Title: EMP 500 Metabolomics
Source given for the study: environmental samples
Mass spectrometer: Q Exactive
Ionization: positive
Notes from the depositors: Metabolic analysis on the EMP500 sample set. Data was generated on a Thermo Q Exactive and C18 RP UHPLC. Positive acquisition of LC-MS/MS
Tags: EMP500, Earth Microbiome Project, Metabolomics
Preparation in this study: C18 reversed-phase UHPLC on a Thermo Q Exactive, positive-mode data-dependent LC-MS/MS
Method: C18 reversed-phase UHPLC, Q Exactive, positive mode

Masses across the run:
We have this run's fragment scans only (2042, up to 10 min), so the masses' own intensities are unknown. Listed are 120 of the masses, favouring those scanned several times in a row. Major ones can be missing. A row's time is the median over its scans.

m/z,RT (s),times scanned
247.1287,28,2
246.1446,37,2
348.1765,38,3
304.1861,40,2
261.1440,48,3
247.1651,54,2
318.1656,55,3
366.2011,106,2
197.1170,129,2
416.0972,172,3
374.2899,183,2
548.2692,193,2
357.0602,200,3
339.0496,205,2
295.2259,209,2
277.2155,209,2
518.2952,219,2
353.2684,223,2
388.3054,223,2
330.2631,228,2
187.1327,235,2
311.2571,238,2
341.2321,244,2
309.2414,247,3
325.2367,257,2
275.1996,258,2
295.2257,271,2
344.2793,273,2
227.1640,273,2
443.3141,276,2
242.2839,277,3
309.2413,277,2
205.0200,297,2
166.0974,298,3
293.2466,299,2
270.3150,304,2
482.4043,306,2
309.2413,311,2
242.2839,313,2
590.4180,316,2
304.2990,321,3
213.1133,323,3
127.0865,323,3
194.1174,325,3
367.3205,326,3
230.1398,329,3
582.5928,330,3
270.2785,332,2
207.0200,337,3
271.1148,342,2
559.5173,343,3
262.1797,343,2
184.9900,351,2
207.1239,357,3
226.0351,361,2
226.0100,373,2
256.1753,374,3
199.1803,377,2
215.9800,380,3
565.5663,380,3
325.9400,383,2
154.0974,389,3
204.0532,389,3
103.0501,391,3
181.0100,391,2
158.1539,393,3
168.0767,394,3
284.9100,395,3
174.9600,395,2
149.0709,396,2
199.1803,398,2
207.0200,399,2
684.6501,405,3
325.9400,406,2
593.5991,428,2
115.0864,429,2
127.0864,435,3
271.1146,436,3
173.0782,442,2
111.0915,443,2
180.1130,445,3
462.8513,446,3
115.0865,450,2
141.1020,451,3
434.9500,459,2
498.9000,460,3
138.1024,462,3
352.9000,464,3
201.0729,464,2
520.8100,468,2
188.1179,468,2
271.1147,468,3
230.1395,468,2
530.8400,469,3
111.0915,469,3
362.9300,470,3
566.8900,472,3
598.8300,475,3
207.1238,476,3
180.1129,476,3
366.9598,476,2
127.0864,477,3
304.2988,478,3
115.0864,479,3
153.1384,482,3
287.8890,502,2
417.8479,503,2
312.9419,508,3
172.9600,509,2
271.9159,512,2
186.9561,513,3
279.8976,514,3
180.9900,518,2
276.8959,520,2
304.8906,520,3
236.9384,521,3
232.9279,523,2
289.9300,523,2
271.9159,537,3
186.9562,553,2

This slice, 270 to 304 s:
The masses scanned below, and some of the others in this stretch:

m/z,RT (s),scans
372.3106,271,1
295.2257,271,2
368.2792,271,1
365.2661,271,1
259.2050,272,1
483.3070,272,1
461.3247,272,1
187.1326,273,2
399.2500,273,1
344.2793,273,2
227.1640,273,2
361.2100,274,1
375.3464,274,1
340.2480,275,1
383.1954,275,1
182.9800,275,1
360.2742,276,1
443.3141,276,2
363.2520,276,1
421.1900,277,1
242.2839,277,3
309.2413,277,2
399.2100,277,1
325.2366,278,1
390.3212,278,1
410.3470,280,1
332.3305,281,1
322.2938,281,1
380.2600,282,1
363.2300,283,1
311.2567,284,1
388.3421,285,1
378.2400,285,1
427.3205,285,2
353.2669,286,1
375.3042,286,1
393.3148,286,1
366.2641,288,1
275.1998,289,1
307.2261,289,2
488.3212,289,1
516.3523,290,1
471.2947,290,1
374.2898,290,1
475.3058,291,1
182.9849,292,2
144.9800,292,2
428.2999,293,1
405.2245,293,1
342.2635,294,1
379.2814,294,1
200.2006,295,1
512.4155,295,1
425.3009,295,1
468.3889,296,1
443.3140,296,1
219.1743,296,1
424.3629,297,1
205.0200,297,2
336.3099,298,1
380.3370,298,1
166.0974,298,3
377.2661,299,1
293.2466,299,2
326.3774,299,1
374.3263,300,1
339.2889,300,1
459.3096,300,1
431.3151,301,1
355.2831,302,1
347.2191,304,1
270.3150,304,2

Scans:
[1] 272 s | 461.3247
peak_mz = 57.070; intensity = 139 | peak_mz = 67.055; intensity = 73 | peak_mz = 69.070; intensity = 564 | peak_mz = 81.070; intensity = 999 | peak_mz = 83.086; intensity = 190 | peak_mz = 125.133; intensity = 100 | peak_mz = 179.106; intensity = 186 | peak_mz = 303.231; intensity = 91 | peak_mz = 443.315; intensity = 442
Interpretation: Composition C28H45O5+; not identified further. (p = 1.00).
Peak formulas, by exact mass:
- 57.070 C4H9+
- 67.055 C5H7+
- 69.070 C5H9+
- 81.070 C6H9+
- 83.086 C6H11+
- 125.133 C9H17+
- 179.106 C11H15O2+
- 303.231 C20H31O2+
- 443.315 C28H43O4+ (H2O lost)

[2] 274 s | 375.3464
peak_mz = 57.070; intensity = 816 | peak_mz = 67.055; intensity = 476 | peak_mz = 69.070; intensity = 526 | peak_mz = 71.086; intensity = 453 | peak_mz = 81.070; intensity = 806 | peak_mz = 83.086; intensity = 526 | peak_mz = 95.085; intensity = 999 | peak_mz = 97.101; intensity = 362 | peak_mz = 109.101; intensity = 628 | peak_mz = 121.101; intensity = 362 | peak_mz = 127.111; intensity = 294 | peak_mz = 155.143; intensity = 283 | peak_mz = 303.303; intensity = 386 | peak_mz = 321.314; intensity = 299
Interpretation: Level 3: related to MG 18:0, with +CH4 (+16.0313 Da). 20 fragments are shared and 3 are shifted. Ion C22H47O4+, neutral C22H46O4. The scaffold is a hypothesis.
Peak formulas, by exact mass:
- 57.070 C4H9+
- 67.055 C5H7+
- 69.070 C5H9+
- 71.086 C5H11+
- 81.070 C6H9+
- 83.086 C6H11+
- 95.085 C7H11+
- 97.101 C7H13+
- 109.101 C8H13+
- 121.101 C9H13+

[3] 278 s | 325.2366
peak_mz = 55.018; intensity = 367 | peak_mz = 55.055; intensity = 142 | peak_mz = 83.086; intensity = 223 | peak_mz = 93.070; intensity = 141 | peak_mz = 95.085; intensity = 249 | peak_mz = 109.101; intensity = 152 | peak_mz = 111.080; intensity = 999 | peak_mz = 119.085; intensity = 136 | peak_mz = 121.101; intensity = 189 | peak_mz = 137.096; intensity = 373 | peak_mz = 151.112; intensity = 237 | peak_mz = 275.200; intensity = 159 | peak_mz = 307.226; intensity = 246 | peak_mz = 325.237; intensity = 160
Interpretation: A weak lead: FA 18:3;O2 methyl ester, C19H32O4, [M+H]+. (p = 0.53).
Peak formulas, by exact mass:
- 55.018 C3H3O+
- 55.055 C4H7+
- 83.086 C6H11+
- 93.070 C7H9+
- 95.085 C7H11+
- 109.101 C8H13+
- 111.080 C7H11O+
- 119.085 C9H11+
- 121.101 C9H13+
- 137.096 C9H13O+
- 151.112 C10H15O+
- 275.200 C18H27O2+
- 307.226 C19H31O3+ (H2O lost)
- 325.237 C19H33O4+ (precursor)

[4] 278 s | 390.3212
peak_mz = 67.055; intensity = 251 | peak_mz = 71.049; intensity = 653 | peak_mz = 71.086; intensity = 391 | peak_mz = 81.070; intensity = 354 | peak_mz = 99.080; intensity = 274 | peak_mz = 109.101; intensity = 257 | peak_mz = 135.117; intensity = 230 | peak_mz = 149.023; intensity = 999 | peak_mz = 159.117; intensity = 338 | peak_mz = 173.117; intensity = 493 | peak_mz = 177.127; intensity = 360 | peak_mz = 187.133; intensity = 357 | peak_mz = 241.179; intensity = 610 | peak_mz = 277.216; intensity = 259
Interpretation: Ion C21H44NO5+, likely [M+NH4]+ of C21H40O5; structure open. This scan alone may not settle the call. (p = 0.86).
Peak formulas, by exact mass:
- 67.055 C5H7+
- 71.049 C4H7O+
- 71.086 C5H11+
- 81.070 C6H9+
- 99.080 C6H11O+
- 109.101 C8H13+
- 135.117 C10H15+
- 159.117 C12H15+
- 173.117 C9H17O3+
- 177.127 C12H17O+
- 187.133 C10H19O3+
- 277.216 C18H29O2+

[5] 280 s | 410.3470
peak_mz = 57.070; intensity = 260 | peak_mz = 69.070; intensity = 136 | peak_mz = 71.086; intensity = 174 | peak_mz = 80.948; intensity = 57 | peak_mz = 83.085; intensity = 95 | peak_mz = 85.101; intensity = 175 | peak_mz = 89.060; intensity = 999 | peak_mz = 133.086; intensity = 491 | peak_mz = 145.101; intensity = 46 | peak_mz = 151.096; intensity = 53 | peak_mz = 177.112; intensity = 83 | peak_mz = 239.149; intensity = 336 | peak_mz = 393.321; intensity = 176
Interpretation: [M+NH4]+ of C21H44O6; a weak lead is 2-[2-[2-[2-(2-undecoxyethoxy)ethoxy]ethoxy]ethoxy]ethanol, CCCCCCCCCCCOCCOCCOCCOCCOCCO or something close to it. (p = 0.56). Likely class: Organooxygen compounds.
Peak formulas, by exact mass:
- 57.070 C4H9+
- 69.070 C5H9+
- 71.086 C5H11+
- 83.085 C6H11+
- 85.101 C6H13+
- 145.101 C11H13+
- 151.096 C6H15O4+
- 239.149 C10H23O6+
- 393.321 C21H45O6+ (NH3 lost)

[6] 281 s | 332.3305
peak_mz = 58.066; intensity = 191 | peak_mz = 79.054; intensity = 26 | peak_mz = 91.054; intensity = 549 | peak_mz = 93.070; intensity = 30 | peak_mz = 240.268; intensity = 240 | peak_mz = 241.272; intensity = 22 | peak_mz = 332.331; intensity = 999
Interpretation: Likely Benzyl-dimethyl-tetradecylammonium, CCCCCCCCCCCCCC[N+](C)(C)Cc1ccccc1 or a close isomer (C23H42N, [M]+). (p = 0.85). Likely class: Benzene and substituted derivatives.
Peak formulas, by exact mass:
- 58.066 C3H8N+
- 79.054 C6H7+
- 91.054 C7H7+
- 93.070 C7H9+
- 240.268 C16H34N+ (C7H8 lost)
- 332.331 C23H42N+ (precursor)

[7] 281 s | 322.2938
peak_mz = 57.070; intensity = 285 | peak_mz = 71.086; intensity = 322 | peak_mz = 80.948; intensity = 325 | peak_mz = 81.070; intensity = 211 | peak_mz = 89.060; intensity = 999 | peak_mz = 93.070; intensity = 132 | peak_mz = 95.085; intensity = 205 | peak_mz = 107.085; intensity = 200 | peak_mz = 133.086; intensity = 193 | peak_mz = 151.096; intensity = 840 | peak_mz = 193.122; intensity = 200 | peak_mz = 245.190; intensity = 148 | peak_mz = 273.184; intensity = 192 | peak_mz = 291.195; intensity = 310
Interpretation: Ion C17H40NO4+, likely [M+NH4]+ of C17H36O4; structure open. (p = 0.90). Likely class: Organooxygen compounds. This scan alone may not settle the call.
Peak formulas, by exact mass:
- 57.070 C4H9+
- 71.086 C5H11+
- 81.070 C6H9+
- 93.070 C7H9+
- 95.085 C7H11+
- 107.085 C8H11+
- 151.096 C6H15O4+
Candidates for C17H36O4 [M+NH4]+, with the chance of each:
- 2-[2-(2-undecoxyethoxy)ethoxy]ethanol, CCCCCCCCCCCOCCOCCOCCO, p=0.42
- not listed, p=0.58

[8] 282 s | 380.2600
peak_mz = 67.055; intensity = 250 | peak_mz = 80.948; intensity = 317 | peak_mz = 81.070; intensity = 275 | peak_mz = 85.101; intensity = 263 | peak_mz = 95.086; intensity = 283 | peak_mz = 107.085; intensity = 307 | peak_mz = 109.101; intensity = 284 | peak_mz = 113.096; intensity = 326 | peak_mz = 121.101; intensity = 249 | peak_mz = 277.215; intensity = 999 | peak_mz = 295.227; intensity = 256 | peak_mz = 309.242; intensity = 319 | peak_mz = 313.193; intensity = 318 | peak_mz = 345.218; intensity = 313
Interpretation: Best ion formula, uncertain: C25H34NO2+. This scan alone may not settle the call. (p = 0.77).
Peak formulas, by exact mass:
- 67.055 C5H7+
- 81.070 C6H9+
- 85.101 C6H13+
- 95.086 C7H11+
- 107.085 C8H11+
- 109.101 C8H13+
- 113.096 C7H13O+
- 121.101 C9H13+
- 277.215 C18H29O2+
- 313.193 C24H25+

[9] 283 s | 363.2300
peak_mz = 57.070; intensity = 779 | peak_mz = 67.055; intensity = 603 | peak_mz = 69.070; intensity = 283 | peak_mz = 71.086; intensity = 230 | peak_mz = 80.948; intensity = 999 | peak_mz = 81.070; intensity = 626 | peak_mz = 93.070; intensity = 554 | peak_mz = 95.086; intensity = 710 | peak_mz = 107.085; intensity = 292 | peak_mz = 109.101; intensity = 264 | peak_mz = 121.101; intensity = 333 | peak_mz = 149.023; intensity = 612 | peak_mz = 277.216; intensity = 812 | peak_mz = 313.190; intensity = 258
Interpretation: Best ion formula, uncertain: C20H36KO3+. Another ion of the same compound would help confirm this. (p = 0.57).
Peak formulas, by exact mass:
- 57.070 C4H9+
- 67.055 C5H7+
- 69.070 C5H9+
- 71.086 C5H11+
- 81.070 C6H9+
- 93.070 C7H9+
- 95.086 C7H11+
- 107.085 C8H11+
- 109.101 C8H13+
- 121.101 C9H13+
- 277.216 C18H29O2+

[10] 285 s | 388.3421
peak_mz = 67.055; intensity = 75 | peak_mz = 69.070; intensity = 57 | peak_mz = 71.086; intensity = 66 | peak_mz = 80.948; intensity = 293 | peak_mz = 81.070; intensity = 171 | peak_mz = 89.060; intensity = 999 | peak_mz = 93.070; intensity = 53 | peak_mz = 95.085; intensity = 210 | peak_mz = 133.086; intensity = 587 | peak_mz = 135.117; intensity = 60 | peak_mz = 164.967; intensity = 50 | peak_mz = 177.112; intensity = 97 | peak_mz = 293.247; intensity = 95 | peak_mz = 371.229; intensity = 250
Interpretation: Ion C22H46NO4+, likely [M+NH4]+ of C22H42O4; structure open. (p = 0.78).
Peak formulas, by exact mass:
- 67.055 C5H7+
- 69.070 C5H9+
- 71.086 C5H11+
- 81.070 C6H9+
- 93.070 C7H9+
- 95.085 C7H11+
- 135.117 C10H15+
- 293.247 C19H33O2+

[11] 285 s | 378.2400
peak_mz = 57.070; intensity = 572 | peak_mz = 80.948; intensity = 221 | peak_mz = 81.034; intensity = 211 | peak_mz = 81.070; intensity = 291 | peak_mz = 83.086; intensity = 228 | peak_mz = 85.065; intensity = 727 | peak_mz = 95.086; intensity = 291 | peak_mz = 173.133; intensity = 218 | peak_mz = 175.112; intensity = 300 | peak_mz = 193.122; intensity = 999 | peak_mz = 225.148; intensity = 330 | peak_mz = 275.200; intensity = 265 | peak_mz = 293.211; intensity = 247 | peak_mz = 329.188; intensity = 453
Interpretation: Best ion formula, uncertain: C25H32NO2+. This scan alone may not settle the call. (p = 0.85).
Peak formulas, by exact mass:
- 57.070 C4H9+
- 81.034 C5H5O+
- 81.070 C6H9+
- 83.086 C6H11+
- 85.065 C5H9O+
- 95.086 C7H11+
- 173.133 C13H17+
- 175.112 C12H15O+
- 193.122 C12H17O2+
- 275.200 C18H27O2+
- 329.188 C24H25O+

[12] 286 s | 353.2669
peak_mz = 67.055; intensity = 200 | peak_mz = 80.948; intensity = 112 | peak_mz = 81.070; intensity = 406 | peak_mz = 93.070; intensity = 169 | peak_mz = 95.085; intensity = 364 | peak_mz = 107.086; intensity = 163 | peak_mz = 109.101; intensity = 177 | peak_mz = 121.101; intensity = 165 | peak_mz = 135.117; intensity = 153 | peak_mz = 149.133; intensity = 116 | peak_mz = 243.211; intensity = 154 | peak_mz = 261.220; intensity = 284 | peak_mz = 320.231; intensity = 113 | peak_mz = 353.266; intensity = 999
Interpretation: A weak lead: MG 18:3, C21H36O4, [M+H]+. (p = 0.57).
Peak formulas, by exact mass:
- 67.055 C5H7+
- 81.070 C6H9+
- 93.070 C7H9+
- 95.085 C7H11+
- 107.086 C8H11+
- 109.101 C8H13+
- 121.101 C9H13+
- 135.117 C10H15+
- 149.133 C11H17+
- 243.211 C18H27+
- 261.220 C18H29O+ (C3H8O3 lost)
- 353.266 C21H37O4+ (precursor)

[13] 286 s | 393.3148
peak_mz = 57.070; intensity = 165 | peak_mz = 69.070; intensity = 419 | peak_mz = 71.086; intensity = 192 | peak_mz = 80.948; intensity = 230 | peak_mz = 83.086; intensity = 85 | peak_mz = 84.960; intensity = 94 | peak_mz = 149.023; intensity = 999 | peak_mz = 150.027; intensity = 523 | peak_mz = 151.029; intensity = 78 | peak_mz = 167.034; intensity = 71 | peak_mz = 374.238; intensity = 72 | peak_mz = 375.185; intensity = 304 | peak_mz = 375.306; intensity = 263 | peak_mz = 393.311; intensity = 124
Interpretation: Composition C28H41O+; not identified further. This scan alone may not settle the call. Some main peaks are unassigned, so the spectrum may be mixed.

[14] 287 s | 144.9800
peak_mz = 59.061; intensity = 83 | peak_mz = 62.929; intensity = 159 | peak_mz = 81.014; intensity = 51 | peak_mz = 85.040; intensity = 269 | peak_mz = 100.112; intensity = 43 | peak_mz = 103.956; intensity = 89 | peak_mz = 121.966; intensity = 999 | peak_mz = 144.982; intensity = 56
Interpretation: Unknown.

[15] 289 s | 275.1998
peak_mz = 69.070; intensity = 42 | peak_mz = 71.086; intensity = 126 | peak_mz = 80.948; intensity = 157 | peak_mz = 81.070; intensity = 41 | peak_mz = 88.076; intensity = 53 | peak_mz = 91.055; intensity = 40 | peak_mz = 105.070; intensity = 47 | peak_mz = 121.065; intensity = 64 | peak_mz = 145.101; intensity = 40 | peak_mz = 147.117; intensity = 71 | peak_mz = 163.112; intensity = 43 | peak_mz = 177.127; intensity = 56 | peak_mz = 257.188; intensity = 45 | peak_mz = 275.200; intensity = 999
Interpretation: Composition C18H27O2+; not identified further. (p = 0.98).
Peak formulas, by exact mass:
- 69.070 C5H9+
- 71.086 C5H11+
- 81.070 C6H9+
- 91.055 C7H7+
- 105.070 C8H9+
- 121.065 C8H9O+
- 145.101 C11H13+
- 147.117 C11H15+
- 163.112 C11H15O+
- 177.127 C12H17O+ (C6H10O lost)
- 257.188 C18H25O+ (H2O lost)
- 275.200 C18H27O2+ (precursor)

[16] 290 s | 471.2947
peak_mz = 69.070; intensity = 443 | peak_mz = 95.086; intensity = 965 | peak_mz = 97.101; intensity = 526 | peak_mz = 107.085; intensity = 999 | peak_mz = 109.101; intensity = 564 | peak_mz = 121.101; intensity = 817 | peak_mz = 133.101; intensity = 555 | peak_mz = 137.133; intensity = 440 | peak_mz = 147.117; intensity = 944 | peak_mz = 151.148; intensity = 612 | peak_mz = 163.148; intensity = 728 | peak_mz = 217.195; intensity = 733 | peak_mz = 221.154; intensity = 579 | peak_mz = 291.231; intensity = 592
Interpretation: Ion C25H43O8+, likely [M+H]+ of C25H42O8; structure open. (p = 0.82).
Peak formulas, by exact mass:
- 69.070 C5H9+
- 95.086 C7H11+
- 97.101 C7H13+
- 107.085 C8H11+
- 109.101 C8H13+
- 121.101 C9H13+
- 133.101 C10H13+
- 137.133 C10H17+
- 147.117 C11H15+
- 151.148 C11H19+
- 163.148 C12H19+
- 217.195 C16H25+
- 221.154 C14H21O2+
- 291.231 C19H31O2+

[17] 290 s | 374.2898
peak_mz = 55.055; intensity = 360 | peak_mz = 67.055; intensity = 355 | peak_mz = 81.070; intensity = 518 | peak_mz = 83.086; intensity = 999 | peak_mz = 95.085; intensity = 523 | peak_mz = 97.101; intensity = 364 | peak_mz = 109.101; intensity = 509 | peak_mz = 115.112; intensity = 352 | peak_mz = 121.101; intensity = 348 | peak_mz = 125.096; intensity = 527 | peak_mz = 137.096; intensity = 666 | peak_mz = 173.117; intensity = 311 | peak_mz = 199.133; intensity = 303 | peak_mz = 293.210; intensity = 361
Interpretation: Ion C20H40NO5+, likely [M+NH4]+ of C20H36O5; structure open. (p = 0.80).
Peak formulas, by exact mass:
- 55.055 C4H7+
- 67.055 C5H7+
- 81.070 C6H9+
- 83.086 C6H11+
- 95.085 C7H11+
- 97.101 C7H13+
- 109.101 C8H13+
- 115.112 C7H15O+
- 121.101 C9H13+
- 125.096 C8H13O+
- 137.096 C9H13O+
- 173.117 C9H17O3+
- 199.133 C11H19O3+
- 293.210 C18H29O3+

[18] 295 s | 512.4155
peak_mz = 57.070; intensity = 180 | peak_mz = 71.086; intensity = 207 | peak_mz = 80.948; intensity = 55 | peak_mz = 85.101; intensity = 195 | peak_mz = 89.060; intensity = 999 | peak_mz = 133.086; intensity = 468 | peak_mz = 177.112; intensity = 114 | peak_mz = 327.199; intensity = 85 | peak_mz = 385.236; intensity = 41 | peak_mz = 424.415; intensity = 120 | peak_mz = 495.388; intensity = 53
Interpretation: [M+NH4]+ of C26H54O8; a weak lead is Dodecylheptaglycol, CCCCCCCCCCCCOCCOCCOCCOCCOCCOCCOCCO or something close to it. (p = 0.52). Likely class: Organooxygen compounds.
Peak formulas, by exact mass:
- 57.070 C4H9+
- 71.086 C5H11+
- 85.101 C6H13+
- 89.060 C4H9O2+
- 133.086 C6H13O3+
- 177.112 C8H17O4+
- 327.199 C14H31O8+
- 495.388 C26H55O8+ (NH3 lost)

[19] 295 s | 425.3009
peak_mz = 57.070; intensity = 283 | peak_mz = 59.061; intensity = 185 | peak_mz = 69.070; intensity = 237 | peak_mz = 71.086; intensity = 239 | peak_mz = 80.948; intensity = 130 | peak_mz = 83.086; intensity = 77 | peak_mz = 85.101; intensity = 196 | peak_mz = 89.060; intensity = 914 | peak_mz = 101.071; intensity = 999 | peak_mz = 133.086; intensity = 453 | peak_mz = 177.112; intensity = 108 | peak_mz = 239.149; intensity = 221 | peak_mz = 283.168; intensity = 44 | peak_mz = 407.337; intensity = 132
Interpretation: Best ion formula, uncertain: C26H42NaO3+. Another ion of the same compound would help confirm this. (p = 0.84).
Peak formulas, by exact mass:
- 57.070 C4H9+
- 69.070 C5H9+
- 71.086 C5H11+
- 83.086 C6H11+
- 85.101 C6H13+
- 283.168 C17H24NaO2+

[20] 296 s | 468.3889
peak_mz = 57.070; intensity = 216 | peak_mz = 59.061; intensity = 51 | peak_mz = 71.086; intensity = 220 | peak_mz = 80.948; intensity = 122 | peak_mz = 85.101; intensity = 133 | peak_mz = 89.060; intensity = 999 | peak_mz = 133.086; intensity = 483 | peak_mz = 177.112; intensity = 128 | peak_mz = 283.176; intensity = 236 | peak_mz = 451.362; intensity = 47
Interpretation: [M+NH4]+ of C24H50O7; a weak lead is Hexaethylene glycol monododecyl ether, CCCCCCCCCCCCOCCOCCOCCOCCOCCOCCO or something close to it. (p = 0.55). Likely class: Organooxygen compounds.
Peak formulas, by exact mass:
- 57.070 C4H9+
- 71.086 C5H11+
- 85.101 C6H13+
- 283.176 C12H27O7+
- 451.362 C24H51O7+ (NH3 lost)

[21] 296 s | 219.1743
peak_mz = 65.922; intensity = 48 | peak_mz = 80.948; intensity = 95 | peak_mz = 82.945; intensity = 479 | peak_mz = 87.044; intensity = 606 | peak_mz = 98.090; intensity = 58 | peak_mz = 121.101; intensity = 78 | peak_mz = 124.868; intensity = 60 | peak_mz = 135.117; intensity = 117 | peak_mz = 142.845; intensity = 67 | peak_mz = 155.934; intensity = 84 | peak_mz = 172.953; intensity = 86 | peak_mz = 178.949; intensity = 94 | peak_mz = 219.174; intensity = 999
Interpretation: Composition C15H23O+; not identified further. This scan alone may not settle the call.

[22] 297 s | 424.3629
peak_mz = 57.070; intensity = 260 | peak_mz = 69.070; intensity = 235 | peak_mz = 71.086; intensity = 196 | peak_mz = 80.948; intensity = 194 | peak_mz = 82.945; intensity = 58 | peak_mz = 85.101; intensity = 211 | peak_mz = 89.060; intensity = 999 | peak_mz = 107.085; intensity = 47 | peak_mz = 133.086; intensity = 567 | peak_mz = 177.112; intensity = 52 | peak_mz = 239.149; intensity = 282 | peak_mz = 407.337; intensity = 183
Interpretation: [M+NH4]+ of C22H46O6; a weak lead is Laureth-5, CCCCCCCCCCCCOCCOCCOCCOCCOCCO or something close to it. (p = 0.67). Likely class: Organooxygen compounds.
Peak formulas, by exact mass:
- 57.070 C4H9+
- 69.070 C5H9+
- 71.086 C5H11+
- 85.101 C6H13+
- 107.085 C8H11+
- 239.149 C10H23O6+
- 407.337 C22H47O6+ (NH3 lost)

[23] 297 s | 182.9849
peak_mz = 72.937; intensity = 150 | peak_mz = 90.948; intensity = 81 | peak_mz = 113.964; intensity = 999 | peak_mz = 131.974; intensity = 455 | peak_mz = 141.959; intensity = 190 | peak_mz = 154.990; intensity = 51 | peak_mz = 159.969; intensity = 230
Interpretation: Reads as inorganic or metal-containing ion. (p = 0.80)

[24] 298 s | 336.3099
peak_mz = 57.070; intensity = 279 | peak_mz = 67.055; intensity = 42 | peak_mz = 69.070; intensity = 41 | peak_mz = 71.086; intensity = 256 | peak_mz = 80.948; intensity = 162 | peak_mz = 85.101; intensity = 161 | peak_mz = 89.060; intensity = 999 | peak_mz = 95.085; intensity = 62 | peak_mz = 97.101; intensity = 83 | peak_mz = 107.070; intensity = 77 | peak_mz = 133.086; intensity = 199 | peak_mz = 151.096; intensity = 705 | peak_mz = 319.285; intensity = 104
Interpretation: Likely Triethylene Glycol Monododecyl Ether, CCCCCCCCCCCCOCCOCCOCCO or a close isomer (C18H38O4, [M+NH4]+). (p = 0.78). Likely class: Organooxygen compounds.
Peak formulas, by exact mass:
- 57.070 C4H9+
- 67.055 C5H7+
- 69.070 C5H9+
- 71.086 C5H11+
- 85.101 C6H13+
- 95.085 C7H11+
- 97.101 C7H13+
- 107.070 C4H11O3+
- 151.096 C6H15O4+
- 319.285 C18H39O4+ (NH3 lost)

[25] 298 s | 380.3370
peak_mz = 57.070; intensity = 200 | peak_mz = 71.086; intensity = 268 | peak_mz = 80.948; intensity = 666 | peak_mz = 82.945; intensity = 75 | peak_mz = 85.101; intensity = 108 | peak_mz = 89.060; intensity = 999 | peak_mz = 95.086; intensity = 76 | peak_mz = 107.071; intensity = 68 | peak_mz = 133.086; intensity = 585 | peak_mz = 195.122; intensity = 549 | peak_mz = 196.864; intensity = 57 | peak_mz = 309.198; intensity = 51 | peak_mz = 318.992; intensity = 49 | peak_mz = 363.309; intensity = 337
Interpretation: [M+NH4]+ of C20H42O5; a weak lead is 3,6,9,12-Tetraoxatetracosan-1-ol, CCCCCCCCCCCCOCCOCCOCCOCCO or something close to it. (p = 0.50). Likely class: Organooxygen compounds.
Peak formulas, by exact mass:
- 57.070 C4H9+
- 71.086 C5H11+
- 85.101 C6H13+
- 95.086 C7H11+
- 107.071 C4H11O3+
- 195.122 C8H19O5+
- 363.309 C20H43O5+ (NH3 lost)

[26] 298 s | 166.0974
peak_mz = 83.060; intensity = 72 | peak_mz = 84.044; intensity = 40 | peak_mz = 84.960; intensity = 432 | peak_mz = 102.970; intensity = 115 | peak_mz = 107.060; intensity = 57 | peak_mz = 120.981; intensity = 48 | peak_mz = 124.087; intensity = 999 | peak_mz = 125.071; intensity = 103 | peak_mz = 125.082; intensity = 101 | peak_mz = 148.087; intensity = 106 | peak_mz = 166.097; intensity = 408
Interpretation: Best ion formula, uncertain: C8H12N3O+. (p = 0.68).
Peak formulas, by exact mass:
- 83.060 C4H7N2+ (C4H5NO lost)
- 84.044 C4H6NO+ (C4H6N2 lost)
- 107.060 C6H7N2+ (C2H5NO lost)
- 124.087 C6H10N3+ (C2H2O lost)
- 125.071 C6H9N2O+ (C2H3N lost)
- 148.087 C8H10N3+ (H2O lost)
- 166.097 C8H12N3O+ (precursor)
Candidates for C8H11N3O [M+H]+, with the chance of each:
- N-(4,6-dimethylpyrimidin-2-yl)acetamide, CC(=O)Nc1nc(C)cc(C)n1, p=0.04
- 1-(4,6-dimethyl-1,3,5-triazin-2-yl)propan-2-one, CC(=O)Cc1nc(C)nc(C)n1, p=0.03
- N-(2,6-dimethylpyrimidin-4-yl)acetamide, CC(=O)Nc1cc(C)nc(C)n1 (in silico), p=0.03
- not listed, p=0.90

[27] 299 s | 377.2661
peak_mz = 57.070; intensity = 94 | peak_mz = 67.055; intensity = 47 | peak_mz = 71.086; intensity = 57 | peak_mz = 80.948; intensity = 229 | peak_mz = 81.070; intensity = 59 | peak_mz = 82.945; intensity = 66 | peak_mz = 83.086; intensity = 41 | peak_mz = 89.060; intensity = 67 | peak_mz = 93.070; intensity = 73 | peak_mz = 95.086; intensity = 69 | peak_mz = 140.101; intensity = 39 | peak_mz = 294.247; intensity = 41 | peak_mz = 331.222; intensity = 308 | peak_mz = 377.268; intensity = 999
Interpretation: Composition C23H37O4+; not identified further. This scan alone may not settle the call.

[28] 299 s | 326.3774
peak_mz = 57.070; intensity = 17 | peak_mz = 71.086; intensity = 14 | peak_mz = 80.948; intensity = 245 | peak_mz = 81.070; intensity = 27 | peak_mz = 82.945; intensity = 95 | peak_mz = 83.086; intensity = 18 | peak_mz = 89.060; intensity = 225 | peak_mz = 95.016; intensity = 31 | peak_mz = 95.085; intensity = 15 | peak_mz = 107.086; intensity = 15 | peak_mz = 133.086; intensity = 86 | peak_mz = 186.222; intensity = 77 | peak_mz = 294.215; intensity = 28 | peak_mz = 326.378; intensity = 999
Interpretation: Best ion formula, uncertain: C22H48N+.

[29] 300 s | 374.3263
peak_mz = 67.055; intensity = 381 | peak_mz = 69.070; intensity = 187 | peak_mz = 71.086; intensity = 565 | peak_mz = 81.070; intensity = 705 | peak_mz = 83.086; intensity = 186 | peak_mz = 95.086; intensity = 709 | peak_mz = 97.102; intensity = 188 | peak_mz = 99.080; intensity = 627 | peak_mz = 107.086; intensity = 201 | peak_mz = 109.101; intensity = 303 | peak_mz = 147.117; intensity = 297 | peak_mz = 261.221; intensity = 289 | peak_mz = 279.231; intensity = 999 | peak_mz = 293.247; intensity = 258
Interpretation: Ion C21H44NO4+, likely [M+NH4]+ of C21H40O4; structure open. (p = 0.88).
Peak formulas, by exact mass:
- 67.055 C5H7+
- 69.070 C5H9+
- 71.086 C5H11+
- 81.070 C6H9+
- 83.086 C6H11+
- 95.086 C7H11+
- 97.102 C7H13+
- 99.080 C6H11O+
- 107.086 C8H11+
- 109.101 C8H13+
- 147.117 C11H15+
- 261.221 C18H29O+
- 279.231 C18H31O2+
- 293.247 C19H33O2+

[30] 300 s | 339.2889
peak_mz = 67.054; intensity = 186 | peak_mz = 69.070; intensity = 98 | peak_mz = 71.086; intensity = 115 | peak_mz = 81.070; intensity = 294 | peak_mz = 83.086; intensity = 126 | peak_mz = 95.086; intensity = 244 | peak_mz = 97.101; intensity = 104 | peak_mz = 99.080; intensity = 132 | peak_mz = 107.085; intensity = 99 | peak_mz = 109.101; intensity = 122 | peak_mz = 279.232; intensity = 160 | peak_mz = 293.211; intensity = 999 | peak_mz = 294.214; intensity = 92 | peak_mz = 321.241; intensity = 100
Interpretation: Appears at about the same time as scan 29, and together they fit one molecule, C21H40O4, as [M+NH4]+ there and [M+H-H2O]+ here. That would make the ion C21H39O3+.
Peak formulas, by exact mass:
- 67.054 C5H7+
- 69.070 C5H9+
- 71.086 C5H11+
- 81.070 C6H9+
- 83.086 C6H11+
- 95.086 C7H11+
- 97.101 C7H13+
- 99.080 C6H11O+
- 107.085 C8H11+
- 109.101 C8H13+
- 279.232 C18H31O2+ (C3H8O lost)

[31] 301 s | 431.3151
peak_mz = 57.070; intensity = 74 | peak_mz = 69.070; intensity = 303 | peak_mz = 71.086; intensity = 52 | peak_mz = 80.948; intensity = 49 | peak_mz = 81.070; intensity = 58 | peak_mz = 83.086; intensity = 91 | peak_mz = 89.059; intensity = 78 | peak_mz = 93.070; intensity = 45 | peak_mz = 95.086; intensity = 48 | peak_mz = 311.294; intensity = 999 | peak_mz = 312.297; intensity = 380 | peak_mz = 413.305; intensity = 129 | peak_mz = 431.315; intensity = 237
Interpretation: Best ion formula, uncertain: C25H44NaO4+. (p = 0.53).
Peak formulas, by exact mass:
- 57.070 C4H9+
- 69.070 C5H9+
- 71.086 C5H11+
- 81.070 C6H9+
- 83.086 C6H11+
- 93.070 C7H9+
- 95.086 C7H11+
- 311.294 C20H39O2+
- 413.305 C25H42NaO3+ (H2O lost)
- 431.315 C25H44NaO4+ (precursor)

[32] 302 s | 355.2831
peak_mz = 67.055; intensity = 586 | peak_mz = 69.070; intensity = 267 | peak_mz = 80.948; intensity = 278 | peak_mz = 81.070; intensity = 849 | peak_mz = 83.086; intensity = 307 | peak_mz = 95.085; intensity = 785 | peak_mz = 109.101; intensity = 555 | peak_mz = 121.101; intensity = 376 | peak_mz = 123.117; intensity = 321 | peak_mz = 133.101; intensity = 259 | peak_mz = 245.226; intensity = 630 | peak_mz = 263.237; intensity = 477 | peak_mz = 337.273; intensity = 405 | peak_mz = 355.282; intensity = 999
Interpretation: Ion C21H39O4+, likely [M+H]+ of C21H38O4; structure open. (p = 0.95).
Peak formulas, by exact mass:
- 67.055 C5H7+
- 69.070 C5H9+
- 81.070 C6H9+
- 83.086 C6H11+
- 95.085 C7H11+
- 109.101 C8H13+
- 121.101 C9H13+
- 123.117 C9H15+
- 133.101 C10H13+
- 245.226 C18H29+
- 263.237 C18H31O+ (C3H8O3 lost)
- 337.273 C21H37O3+ (H2O lost)
- 355.282 C21H39O4+ (precursor)

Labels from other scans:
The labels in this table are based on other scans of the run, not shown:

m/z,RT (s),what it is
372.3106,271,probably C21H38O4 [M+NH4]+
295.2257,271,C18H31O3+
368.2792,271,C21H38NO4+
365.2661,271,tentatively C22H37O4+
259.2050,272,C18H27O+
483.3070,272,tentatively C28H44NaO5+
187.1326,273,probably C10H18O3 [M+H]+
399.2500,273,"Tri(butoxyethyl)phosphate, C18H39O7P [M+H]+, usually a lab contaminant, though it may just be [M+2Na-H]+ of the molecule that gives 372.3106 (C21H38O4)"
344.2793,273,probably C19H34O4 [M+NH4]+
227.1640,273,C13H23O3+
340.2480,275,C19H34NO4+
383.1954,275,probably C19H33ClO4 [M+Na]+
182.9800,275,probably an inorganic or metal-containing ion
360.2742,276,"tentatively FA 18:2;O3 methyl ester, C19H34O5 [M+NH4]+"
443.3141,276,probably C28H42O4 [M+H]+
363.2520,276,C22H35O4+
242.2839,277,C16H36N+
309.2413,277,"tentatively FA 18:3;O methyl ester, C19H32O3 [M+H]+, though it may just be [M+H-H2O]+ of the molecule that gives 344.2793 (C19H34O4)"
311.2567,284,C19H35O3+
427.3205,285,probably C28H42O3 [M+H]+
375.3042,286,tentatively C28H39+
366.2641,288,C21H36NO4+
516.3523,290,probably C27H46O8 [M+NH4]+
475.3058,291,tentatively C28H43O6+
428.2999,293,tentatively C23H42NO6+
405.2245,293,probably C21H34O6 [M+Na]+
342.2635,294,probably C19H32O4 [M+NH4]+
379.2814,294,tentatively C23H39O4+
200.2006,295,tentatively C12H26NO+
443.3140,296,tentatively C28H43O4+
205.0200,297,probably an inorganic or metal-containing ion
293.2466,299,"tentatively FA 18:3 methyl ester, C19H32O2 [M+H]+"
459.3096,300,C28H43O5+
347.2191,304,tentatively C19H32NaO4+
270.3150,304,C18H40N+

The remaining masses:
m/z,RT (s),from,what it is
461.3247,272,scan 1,C28H45O5+
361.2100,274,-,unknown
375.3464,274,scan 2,C22H47O4+
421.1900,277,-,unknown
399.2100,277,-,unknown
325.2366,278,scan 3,"tentatively FA 18:3;O2 methyl ester, C19H32O4 [M+H]+"
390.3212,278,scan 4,probably C21H40O5 [M+NH4]+
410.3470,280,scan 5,"tentatively 2-[2-[2-[2-(2-undecoxyethoxy)ethoxy]ethoxy]ethoxy]ethanol or an isomer, C21H44O6 [M+NH4]+, usually a lab contaminant"
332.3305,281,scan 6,"likely Benzyl-dimethyl-tetradecylammonium or an isomer, C23H42N [M]+, usually a lab contaminant"
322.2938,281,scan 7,probably C17H36O4 [M+NH4]+
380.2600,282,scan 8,tentatively C25H34NO2+
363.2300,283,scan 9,tentatively C20H36KO3+
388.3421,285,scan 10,probably C22H42O4 [M+NH4]+
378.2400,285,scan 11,tentatively C25H32NO2+
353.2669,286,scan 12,"tentatively MG 18:3, C21H36O4 [M+H]+"
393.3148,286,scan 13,probably C28H41O+ (the spectrum may be mixed)
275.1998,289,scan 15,C18H27O2+
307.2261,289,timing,probably [M+H-H2O]+ of the molecule that gives 342.2635 (C19H32O4)
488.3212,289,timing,probably [M+NH4]+ of the molecule that gives 471.2947 (C25H42O8)
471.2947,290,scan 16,probably C25H42O8 [M+H]+
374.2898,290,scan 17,probably C20H36O5 [M+NH4]+
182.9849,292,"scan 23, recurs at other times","probably an inorganic or metal-containing ion (perhaps background, or a peak's tail)"
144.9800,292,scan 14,unknown
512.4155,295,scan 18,"tentatively Dodecylheptaglycol or an isomer, C26H54O8 [M+NH4]+, usually a lab contaminant"
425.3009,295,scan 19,tentatively C26H42NaO3+
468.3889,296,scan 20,"tentatively Hexaethylene glycol monododecyl ether or an isomer, C24H50O7 [M+NH4]+, usually a lab contaminant"
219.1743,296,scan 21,probably C15H23O+
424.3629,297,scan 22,"tentatively Laureth-5 or an isomer, C22H46O6 [M+NH4]+, usually a lab contaminant"
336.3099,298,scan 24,"likely Triethylene Glycol Monododecyl Ether or an isomer, C18H38O4 [M+NH4]+, usually a lab contaminant"
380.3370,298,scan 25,"tentatively 3,6,9,12-Tetraoxatetracosan-1-ol or an isomer, C20H42O5 [M+NH4]+, usually a lab contaminant"
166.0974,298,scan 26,tentatively C8H12N3O+
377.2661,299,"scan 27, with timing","probably C23H37O4+, though it may just be [M+Na]+ of the molecule that gives 355.2831 (C21H38O4)"
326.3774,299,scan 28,tentatively C22H48N+
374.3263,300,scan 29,probably C21H40O4 [M+NH4]+
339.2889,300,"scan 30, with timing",probably [M+H-H2O]+ of the molecule that gives 374.3263 (C21H40O4)
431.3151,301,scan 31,tentatively C25H44NaO4+
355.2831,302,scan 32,probably C21H38O4 [M+H]+

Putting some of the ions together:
- At 290 s, 2 masses probably come from one molecule, C25H42O8: 471.2947 [M+H]+ and 488.3212 [M+NH4]+.
- At 294 s, 2 masses probably come from one molecule, C19H32O4: 342.2635 [M+NH4]+ and 307.2261 [M+H-H2O]+.
- At 300 s, 2 masses probably come from one molecule, C21H40O4: 374.3263 [M+NH4]+ and 339.2889 [M+H-H2O]+.